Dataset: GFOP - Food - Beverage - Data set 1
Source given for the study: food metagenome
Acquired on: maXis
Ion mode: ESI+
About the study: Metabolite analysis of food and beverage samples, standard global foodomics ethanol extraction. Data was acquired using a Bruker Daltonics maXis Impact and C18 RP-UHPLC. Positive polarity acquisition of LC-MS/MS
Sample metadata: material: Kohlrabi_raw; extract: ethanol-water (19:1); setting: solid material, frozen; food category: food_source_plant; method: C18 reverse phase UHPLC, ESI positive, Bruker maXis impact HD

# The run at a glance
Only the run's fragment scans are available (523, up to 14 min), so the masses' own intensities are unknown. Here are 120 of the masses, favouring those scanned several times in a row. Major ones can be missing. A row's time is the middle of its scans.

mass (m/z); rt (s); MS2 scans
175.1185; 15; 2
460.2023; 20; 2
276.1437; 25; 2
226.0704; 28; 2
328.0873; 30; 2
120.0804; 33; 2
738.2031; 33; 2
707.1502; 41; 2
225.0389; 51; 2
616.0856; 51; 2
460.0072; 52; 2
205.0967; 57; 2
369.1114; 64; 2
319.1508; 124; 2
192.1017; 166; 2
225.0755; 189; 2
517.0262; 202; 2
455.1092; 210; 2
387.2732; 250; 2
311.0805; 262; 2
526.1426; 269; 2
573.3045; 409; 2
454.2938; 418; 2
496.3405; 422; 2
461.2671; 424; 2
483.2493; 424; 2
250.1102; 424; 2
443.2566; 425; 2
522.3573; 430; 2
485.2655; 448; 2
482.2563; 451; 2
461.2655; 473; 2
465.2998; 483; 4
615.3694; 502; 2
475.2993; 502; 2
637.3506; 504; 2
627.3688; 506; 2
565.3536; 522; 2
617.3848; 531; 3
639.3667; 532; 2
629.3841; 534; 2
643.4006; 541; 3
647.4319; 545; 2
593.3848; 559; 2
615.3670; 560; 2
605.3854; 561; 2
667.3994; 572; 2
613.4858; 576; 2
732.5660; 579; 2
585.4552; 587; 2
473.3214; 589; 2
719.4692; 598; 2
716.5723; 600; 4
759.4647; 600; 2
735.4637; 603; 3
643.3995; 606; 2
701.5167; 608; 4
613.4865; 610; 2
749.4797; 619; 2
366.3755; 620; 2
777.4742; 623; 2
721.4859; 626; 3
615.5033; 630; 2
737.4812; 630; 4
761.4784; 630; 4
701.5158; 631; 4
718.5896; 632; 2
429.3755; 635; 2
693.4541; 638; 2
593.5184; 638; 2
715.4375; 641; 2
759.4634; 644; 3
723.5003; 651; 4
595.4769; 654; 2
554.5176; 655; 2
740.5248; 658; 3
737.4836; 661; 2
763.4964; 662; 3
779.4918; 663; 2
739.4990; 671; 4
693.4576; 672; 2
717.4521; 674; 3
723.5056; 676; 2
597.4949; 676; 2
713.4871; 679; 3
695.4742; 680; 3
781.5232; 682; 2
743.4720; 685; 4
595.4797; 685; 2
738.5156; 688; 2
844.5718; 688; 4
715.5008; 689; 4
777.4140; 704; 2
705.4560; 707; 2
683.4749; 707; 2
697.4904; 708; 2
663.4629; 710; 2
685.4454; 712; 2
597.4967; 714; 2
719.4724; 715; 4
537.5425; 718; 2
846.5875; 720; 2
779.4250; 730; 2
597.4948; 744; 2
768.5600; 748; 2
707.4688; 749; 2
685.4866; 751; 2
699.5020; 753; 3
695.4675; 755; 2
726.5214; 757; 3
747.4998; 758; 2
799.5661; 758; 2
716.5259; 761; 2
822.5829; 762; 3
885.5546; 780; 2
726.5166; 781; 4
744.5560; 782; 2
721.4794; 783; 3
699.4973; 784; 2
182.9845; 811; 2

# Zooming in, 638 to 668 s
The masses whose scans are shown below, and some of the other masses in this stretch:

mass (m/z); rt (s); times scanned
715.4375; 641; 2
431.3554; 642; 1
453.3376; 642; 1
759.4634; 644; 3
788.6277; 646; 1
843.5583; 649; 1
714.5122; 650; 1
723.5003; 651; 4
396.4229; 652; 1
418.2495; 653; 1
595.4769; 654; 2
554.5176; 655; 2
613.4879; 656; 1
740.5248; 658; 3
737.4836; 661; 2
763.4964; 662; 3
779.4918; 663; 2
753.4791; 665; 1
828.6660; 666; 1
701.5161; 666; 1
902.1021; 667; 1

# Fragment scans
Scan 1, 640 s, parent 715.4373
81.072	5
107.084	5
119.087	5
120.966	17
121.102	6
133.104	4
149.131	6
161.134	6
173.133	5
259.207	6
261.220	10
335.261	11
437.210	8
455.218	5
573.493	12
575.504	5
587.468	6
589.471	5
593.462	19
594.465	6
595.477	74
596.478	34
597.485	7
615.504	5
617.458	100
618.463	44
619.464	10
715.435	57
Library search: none. No confident formula. Losses from the precursor: H3PO4 to 617.458. Small ions: 121.102 C9H13+.

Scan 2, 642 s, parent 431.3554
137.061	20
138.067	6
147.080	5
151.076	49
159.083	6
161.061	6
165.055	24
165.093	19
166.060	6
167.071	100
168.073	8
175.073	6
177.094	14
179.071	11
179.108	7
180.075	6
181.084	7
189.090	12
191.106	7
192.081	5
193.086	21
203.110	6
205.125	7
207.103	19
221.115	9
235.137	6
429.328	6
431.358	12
Likely formula C28H46O3 ([M+H]+, ion C28H47O3+). (p = 0.72).
Ranked candidates for C28H46O3 [M+H]+: CC1=C(C)C2=C(CCC(C)(CCCC(C)CCCC(C)CCCC(C)C)O2)C(=O)C1=O 0.11; CC(=CCC1=C(O)C(C)=C(C)C(=O)C1=O)CCCC(C)CCCC(C)CCCC(C)C 0.06; Cc1c(O)cc2c(c1C)OC(C)(CCCC(C)CCCC(C)CCCC(C)C)CC2=O 0.05; Cc1c(O)cc2c(c1C=O)OC(C)(CCCC(C)CCCC(C)CCCC(C)C)CC2 0.03; not listed 0.75
Assigned peaks: 207.103 C12H15O3+; 193.086 C11H13O3+; 191.106 C12H15O2+; 189.090 C12H13O2+; 179.071 C10H11O3+; 167.071 C9H11O3+; 165.055 C9H9O3+; 151.076 C9H11O2+; 147.080 C10H11O+; 137.061 C8H9O2+

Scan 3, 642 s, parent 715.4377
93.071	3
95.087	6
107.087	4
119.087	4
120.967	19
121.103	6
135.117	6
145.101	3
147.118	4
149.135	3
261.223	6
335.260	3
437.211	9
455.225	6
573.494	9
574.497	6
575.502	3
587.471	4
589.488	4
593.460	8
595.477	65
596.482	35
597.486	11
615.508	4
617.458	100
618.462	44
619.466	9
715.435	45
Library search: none. No confident formula. Losses from the precursor: H3PO4 to 617.458. Small ions: 135.117 C10H15+.

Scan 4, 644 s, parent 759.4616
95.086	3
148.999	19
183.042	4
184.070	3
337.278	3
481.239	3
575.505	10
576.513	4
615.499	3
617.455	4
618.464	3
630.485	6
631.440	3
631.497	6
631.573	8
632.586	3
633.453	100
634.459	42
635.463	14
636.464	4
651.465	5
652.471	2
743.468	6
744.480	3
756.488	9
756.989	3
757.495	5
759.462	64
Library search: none. Ranked ion formulas (unconfirmed): C43H68O9P+ 0.09.

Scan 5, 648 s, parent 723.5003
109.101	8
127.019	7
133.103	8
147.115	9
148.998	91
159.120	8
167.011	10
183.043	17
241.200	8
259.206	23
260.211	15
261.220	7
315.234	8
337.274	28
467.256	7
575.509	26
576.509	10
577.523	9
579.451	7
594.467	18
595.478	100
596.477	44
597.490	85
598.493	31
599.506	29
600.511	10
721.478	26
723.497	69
Composition C41H72O8P+; not identified further. A better scan would help confirm this.

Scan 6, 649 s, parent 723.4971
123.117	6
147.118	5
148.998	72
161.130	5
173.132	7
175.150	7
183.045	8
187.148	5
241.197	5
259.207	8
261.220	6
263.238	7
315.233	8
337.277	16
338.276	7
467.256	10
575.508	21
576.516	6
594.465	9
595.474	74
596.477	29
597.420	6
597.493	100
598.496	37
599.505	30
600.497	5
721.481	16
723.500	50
Ion formula probably C39H73NaO8P+. This ion alone may not settle the call.

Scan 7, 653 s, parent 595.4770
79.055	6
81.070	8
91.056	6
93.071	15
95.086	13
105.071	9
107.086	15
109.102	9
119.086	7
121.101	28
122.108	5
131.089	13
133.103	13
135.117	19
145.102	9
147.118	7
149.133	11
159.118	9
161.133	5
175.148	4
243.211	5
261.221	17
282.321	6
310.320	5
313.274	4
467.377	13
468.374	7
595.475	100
Precursor ion composition C39H63O4+; no structure assigned.
Assigned peaks: 595.475 C39H63O4+ precursor; 313.274 C19H37O3+; 261.221 C18H29O+; 243.211 C18H27+; 175.148 C13H19+; 161.133 C12H17+; 159.118 C12H15+; 149.133 C11H17+; 147.118 C11H15+; 145.102 C11H13+; 135.117 C10H15+; 121.101 C9H13+; 119.086 C9H11+; 109.102 C8H13+; 107.086 C8H11+; 95.086 C7H11+; 93.071 C7H9+; 81.070 C6H9+; 79.055 C6H7+

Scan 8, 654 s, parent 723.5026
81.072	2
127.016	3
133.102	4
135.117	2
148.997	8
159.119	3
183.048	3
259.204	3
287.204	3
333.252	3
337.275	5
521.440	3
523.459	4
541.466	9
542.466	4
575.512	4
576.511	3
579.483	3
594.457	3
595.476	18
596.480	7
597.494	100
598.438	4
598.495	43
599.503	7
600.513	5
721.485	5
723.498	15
Likely formula C41H71O8P ([M+H]+, ion C41H72O8P+).

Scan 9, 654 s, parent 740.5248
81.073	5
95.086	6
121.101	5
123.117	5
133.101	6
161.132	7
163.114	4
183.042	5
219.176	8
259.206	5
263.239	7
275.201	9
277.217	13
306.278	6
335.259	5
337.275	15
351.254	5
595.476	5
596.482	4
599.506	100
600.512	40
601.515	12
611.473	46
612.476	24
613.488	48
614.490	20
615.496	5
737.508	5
Level 3: PE 36:4 | C41H74NO8P | [M+H]+.
Assigned peaks: 612.476 C35H67NO5P+; 599.506 C39H67O4+; 596.482 C35H67NO4P+; 351.254 C21H35O4+; 337.275 C21H37O3+; 335.259 C21H35O3+; 306.278 C20H36NO+; 277.217 C18H29O2+; 275.201 C18H27O2+; 259.206 C18H27O+; 183.042 C5H12O5P+; 161.132 C12H17+; 133.101 C10H13+; 123.117 C9H15+; 121.101 C9H13+; 95.086 C7H11+

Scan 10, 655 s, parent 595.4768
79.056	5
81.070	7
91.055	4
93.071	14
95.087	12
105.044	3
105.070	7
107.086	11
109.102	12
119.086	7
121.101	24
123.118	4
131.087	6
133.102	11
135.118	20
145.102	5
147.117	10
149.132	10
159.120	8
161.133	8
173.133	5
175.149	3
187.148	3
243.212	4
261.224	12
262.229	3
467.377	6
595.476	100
Ion formula probably C39H63O4+. A better scan would help confirm this. (p = 0.76).
Assigned peaks: 595.476 C39H63O4+ precursor; 243.212 C18H27+; 187.148 C14H19+; 175.149 C13H19+; 173.133 C13H17+; 161.133 C12H17+; 149.132 C11H17+; 147.117 C11H15+; 145.102 C11H13+; 135.118 C10H15+; 133.102 C10H13+; 131.087 C10H11+; 121.101 C9H13+; 119.086 C9H11+; 109.102 C8H13+; 107.086 C8H11+; 105.070 C8H9+; 81.070 C6H9+

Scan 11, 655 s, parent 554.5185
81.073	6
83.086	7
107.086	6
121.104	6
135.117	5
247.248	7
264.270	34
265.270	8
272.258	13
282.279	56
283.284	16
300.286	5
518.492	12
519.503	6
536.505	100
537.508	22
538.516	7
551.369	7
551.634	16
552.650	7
Likely formula C34H67NO4 ([M+H]+, ion C34H68NO4+). (p = 0.98).
Assigned peaks: 536.505 C34H66NO3+ (loss of H2O); 518.492 C34H64NO2+ (loss of 2 H2O); 282.279 C18H36NO+; 272.258 C16H34NO2+; 264.270 C18H34N+; 135.117 C10H15+; 107.086 C8H11+; 83.086 C6H11+

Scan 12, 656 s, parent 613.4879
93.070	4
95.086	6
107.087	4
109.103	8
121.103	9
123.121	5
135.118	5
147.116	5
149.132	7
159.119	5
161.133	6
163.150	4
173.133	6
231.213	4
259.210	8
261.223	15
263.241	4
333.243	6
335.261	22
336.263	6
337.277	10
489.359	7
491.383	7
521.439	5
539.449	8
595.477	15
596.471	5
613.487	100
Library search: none. No confident formula. Losses from the precursor: H2O to 595.477. Small ions: 173.133 C13H17+, 161.133 C12H17+, 149.132 C11H17+, 147.116 C11H15+, 95.086 C7H11+, 93.070 C7H9+.

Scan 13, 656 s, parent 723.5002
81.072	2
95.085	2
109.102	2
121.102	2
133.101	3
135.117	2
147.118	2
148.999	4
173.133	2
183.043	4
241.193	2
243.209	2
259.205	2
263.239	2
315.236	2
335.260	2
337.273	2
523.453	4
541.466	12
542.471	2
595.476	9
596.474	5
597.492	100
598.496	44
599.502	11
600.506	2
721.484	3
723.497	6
Likely formula C41H71O8P ([M+H]+, ion C41H72O8P+).

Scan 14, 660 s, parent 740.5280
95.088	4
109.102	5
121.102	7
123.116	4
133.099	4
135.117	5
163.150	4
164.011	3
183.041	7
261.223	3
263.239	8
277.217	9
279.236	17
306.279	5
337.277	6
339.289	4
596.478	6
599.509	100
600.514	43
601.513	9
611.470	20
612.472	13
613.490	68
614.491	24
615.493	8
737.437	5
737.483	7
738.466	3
Composition C41H75NO8P+; not identified further.

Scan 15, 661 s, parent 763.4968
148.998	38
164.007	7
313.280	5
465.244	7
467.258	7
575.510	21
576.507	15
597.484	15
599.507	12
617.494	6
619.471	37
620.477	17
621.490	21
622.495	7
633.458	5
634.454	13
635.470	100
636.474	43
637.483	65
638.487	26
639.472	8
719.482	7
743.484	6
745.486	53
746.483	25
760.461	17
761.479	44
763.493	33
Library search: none. No confident formula. Losses from the precursor: H2O to 745.486, C5H7NO3 to 634.454.

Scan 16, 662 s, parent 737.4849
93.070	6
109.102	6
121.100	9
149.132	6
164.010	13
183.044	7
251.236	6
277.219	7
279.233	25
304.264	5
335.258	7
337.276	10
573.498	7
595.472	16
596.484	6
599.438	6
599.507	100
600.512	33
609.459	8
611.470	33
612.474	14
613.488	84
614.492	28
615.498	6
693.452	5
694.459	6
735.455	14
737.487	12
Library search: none. No confident formula. Small ions: 149.132 C11H17+, 121.100 C9H13+, 109.102 C8H13+, 93.070 C7H9+.

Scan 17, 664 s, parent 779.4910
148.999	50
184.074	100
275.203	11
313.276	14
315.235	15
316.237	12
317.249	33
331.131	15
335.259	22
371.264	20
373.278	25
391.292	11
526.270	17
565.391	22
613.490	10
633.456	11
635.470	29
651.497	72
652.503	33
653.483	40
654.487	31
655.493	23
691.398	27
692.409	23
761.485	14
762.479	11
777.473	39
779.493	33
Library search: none. No confident formula.

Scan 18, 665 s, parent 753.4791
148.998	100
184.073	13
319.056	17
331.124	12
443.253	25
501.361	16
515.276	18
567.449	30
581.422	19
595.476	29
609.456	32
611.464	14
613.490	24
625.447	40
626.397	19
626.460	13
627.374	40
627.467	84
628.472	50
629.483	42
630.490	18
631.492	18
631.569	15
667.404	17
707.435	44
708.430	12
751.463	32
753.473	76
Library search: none. No confident formula. Losses from the precursor: C2H6O to 707.435.

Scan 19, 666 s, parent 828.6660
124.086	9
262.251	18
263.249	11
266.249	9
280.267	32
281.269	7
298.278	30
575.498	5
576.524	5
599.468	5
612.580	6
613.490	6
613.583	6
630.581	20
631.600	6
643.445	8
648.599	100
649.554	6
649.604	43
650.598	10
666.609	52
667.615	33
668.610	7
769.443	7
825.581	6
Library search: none. No confident formula. Losses from the precursor: C6H10O5 to 666.609, C6H12O6 to 648.599.

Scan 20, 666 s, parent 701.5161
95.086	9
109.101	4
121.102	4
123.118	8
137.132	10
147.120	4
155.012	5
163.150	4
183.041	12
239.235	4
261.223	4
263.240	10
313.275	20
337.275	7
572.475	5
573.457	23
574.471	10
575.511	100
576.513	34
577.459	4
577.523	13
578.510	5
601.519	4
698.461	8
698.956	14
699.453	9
Composition C39H74O8P+; not identified further.

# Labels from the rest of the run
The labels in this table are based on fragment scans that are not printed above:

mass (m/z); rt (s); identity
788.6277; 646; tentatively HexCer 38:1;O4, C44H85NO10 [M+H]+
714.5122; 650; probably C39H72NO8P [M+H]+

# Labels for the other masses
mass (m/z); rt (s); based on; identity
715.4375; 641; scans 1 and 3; unknown
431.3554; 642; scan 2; probably C28H46O3 [M+H]+
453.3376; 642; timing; probably [M+Na]+ of the molecule that gives 431.3554 (C28H46O3)
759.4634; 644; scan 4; unknown
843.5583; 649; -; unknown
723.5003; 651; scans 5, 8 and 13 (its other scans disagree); probably C41H71O8P [M+H]+
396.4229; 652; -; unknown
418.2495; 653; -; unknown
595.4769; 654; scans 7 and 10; C39H63O4+
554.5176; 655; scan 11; probably C34H67NO4 [M+H]+
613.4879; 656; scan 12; unknown
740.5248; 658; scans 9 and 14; PE 36:4, C41H74NO8P [M+H]+
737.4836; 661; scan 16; unknown
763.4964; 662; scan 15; unknown
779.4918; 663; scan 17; unknown
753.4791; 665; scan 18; unknown
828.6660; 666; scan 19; unknown
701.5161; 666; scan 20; probably C39H74O8P+
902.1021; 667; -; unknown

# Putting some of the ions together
- At 642 s, 2 masses probably come from one molecule, C28H46O3: 431.3554 [M+H]+ and 453.3376 [M+Na]+.